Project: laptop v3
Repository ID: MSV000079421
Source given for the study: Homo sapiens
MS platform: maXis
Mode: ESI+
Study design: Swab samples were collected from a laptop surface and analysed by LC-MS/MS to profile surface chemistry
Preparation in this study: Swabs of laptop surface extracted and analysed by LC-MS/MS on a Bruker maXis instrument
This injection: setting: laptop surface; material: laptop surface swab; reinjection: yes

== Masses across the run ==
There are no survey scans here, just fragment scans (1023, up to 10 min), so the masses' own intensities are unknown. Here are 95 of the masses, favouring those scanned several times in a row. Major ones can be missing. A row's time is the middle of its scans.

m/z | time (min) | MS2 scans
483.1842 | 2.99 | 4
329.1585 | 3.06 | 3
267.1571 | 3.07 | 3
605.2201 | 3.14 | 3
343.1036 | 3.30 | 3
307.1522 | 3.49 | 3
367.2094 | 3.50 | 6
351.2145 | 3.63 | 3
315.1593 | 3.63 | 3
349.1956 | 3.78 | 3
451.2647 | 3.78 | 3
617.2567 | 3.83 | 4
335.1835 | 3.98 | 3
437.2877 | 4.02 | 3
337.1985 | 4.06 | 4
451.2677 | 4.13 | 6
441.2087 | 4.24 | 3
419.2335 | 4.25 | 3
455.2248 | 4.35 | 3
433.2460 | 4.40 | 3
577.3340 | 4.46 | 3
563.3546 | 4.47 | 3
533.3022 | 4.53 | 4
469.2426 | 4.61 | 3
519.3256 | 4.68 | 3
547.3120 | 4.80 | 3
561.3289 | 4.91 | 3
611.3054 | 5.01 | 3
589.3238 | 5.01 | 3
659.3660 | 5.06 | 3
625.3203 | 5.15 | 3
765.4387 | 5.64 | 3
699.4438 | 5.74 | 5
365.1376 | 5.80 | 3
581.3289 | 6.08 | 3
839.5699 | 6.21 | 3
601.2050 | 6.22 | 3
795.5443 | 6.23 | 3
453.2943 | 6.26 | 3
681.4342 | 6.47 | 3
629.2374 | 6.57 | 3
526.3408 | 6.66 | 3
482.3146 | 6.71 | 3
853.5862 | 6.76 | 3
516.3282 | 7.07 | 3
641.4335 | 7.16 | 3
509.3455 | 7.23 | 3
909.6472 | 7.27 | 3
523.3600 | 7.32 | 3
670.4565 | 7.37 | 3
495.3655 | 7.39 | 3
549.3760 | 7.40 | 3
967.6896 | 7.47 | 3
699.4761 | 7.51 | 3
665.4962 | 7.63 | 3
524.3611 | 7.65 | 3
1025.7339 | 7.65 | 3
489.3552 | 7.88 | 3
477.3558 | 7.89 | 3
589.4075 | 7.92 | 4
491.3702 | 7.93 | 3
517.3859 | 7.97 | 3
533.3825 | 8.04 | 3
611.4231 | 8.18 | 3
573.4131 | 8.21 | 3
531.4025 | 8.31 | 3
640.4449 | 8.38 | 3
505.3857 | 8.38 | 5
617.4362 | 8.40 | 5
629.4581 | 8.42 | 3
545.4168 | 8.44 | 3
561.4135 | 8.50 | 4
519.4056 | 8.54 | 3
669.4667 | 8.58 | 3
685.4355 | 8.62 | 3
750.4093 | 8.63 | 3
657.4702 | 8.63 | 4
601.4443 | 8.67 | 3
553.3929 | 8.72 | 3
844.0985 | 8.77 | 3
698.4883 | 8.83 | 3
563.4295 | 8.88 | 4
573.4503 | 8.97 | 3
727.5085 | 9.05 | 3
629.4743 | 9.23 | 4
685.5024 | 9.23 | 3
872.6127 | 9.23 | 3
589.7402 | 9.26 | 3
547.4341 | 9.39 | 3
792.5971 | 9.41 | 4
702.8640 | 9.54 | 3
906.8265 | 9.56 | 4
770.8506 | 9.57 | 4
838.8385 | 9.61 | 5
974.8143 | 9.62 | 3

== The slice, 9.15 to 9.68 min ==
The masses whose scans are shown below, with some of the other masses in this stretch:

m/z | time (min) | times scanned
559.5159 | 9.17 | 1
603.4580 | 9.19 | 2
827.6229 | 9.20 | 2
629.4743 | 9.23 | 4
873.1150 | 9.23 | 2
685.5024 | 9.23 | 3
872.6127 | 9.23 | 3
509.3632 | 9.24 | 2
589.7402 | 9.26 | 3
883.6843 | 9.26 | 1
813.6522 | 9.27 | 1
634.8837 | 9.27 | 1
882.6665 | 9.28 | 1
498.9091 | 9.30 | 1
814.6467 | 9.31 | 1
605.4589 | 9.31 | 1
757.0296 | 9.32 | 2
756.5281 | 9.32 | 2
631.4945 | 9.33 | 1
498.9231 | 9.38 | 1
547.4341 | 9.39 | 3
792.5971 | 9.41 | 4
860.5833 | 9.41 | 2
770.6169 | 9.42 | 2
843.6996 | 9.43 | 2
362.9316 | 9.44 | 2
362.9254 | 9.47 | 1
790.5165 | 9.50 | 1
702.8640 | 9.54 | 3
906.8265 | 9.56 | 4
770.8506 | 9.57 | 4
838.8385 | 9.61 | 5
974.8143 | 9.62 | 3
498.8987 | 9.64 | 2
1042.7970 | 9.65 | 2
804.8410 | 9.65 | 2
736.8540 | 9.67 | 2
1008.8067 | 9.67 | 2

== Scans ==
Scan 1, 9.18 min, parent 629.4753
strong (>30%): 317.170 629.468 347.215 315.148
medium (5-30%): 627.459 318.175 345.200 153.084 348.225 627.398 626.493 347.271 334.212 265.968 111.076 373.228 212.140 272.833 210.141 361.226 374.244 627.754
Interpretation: Best ion formula, uncertain: C39H65O6+. This scan alone may not settle the call. Much of the strong signal is not assigned to this ion.

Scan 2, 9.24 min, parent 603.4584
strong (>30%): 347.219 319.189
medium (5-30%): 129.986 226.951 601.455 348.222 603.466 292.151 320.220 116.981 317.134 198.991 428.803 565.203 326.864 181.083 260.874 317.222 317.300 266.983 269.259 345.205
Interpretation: Best ion formula, uncertain: C37H63O6+. This scan alone may not settle the call.

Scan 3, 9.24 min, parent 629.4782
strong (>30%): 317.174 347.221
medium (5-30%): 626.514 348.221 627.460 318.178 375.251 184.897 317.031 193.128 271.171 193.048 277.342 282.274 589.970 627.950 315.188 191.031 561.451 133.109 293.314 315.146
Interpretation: Best ion formula, uncertain: C39H65O6+. This scan alone may not settle the call.
Peaks: 271.171 C18H23O2+; 317.174 C19H25O4+; 347.221 C21H31O4+; 375.251 C23H35O4+; 561.451 C35H61O5+ (C4H4O lost)

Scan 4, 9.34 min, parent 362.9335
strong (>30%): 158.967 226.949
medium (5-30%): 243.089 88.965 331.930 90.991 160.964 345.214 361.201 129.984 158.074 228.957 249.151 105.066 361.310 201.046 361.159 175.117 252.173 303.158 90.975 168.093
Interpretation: By mass alone: 105.066 C3H9N2O2+. No confident formula. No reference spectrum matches.

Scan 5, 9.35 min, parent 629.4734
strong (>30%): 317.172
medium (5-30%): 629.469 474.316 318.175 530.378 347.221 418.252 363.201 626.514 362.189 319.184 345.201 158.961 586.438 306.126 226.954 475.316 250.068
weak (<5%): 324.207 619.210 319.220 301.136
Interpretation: Best ion formula, uncertain: C39H65O6+. This scan alone may not settle the call.

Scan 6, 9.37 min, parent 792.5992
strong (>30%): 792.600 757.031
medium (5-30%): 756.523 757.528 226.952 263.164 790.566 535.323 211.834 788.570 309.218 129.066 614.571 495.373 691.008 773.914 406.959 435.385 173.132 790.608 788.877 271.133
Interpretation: Best ion formula, uncertain: C44H83NNaO9+. Another ion of the same compound would help confirm this.

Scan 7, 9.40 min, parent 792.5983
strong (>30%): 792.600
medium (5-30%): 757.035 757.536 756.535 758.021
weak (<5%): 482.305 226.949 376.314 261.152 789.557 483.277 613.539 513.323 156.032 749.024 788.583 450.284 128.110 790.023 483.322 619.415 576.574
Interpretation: Best ion formula, uncertain: C44H83NNaO9+. Another ion of the same compound would help confirm this.

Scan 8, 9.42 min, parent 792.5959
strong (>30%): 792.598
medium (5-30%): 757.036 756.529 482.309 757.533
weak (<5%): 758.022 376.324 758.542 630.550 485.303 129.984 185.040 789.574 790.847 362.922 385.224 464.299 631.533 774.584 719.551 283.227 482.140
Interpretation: Best ion formula, uncertain: C44H83NNaO9+. Another ion of the same compound would help confirm this.

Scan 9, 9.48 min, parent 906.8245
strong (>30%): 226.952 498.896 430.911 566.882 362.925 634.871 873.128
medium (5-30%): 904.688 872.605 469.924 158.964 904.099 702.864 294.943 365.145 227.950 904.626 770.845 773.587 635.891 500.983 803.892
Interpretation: Likely salt cluster ion. This scan alone may not settle the call.

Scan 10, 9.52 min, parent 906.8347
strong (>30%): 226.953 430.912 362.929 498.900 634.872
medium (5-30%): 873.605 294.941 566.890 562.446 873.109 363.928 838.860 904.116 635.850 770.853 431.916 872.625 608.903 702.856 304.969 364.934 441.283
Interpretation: Reads as salt cluster ion (C13H13O26Na14+).

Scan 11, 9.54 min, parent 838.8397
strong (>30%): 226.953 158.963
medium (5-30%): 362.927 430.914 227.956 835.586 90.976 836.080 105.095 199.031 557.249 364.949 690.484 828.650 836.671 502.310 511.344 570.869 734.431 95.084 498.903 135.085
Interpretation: Likely salt cluster ion. This scan alone may not settle the call.

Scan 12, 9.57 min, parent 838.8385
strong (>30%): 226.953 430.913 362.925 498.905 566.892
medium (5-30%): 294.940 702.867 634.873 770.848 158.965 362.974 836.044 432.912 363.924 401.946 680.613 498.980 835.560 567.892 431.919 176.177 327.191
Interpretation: Likely salt cluster ion.

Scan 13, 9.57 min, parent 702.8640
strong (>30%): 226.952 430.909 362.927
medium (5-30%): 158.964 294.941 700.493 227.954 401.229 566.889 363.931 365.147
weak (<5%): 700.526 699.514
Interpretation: Likely salt cluster ion.

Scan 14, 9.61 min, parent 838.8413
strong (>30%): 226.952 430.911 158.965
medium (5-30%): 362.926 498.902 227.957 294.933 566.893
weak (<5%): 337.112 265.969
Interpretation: Likely salt cluster ion.

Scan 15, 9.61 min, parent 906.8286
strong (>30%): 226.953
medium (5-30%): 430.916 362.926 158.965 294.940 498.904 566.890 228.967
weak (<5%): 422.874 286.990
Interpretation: Likely salt cluster ion.

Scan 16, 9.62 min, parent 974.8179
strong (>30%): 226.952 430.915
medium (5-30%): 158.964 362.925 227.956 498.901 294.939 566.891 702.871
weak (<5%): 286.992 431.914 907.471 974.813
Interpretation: Best ion formula, uncertain: C63H108NO6+. This scan alone may not settle the call. Much of the strong signal is not assigned to this ion.

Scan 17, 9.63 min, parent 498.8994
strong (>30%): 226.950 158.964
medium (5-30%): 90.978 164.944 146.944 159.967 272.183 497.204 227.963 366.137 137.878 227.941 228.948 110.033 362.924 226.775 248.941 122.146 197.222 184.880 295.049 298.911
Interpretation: Likely salt cluster ion. This scan alone may not settle the call.

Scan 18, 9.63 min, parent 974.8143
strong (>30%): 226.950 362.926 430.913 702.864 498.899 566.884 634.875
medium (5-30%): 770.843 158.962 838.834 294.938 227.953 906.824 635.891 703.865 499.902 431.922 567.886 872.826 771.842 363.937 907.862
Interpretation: Best ion formula, uncertain: C63H108NO6+. This scan alone may not settle the call. Much of the strong signal is not assigned to this ion.

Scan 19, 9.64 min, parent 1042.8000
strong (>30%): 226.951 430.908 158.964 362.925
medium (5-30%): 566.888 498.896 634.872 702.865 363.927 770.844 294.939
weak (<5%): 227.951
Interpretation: Best ion formula, uncertain: C64H109NNaO8+. Another ion of the same compound would help confirm this. Much of the strong signal is not assigned to this ion.

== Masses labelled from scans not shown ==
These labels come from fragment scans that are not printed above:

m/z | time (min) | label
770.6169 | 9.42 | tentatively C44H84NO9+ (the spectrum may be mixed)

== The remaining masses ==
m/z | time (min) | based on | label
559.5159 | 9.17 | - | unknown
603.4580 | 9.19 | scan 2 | tentatively C37H63O6+
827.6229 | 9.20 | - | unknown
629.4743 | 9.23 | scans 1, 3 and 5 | tentatively C39H65O6+ (the spectrum may be mixed)
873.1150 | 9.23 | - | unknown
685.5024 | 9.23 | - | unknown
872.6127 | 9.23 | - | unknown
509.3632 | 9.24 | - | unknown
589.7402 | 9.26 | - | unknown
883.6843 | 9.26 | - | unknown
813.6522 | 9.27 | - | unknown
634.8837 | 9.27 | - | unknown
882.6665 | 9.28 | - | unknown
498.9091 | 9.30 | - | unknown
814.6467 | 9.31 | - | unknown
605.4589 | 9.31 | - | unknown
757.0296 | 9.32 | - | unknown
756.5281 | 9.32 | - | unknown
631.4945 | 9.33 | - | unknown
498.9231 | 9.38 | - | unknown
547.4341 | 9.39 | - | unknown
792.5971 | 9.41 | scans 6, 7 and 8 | tentatively C44H83NNaO9+
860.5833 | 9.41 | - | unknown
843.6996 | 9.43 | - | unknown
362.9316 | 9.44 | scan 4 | unknown
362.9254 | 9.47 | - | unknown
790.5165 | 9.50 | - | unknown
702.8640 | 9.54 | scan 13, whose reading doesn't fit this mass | unknown
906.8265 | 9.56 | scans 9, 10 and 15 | probably a salt cluster ion
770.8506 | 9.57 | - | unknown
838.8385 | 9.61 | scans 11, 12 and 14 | probably a salt cluster ion
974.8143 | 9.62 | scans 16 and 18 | tentatively C63H108NO6+ (the spectrum may be mixed)
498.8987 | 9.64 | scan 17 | probably a salt cluster ion
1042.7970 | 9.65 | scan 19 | tentatively C64H109NNaO8+ (the spectrum may be mixed)
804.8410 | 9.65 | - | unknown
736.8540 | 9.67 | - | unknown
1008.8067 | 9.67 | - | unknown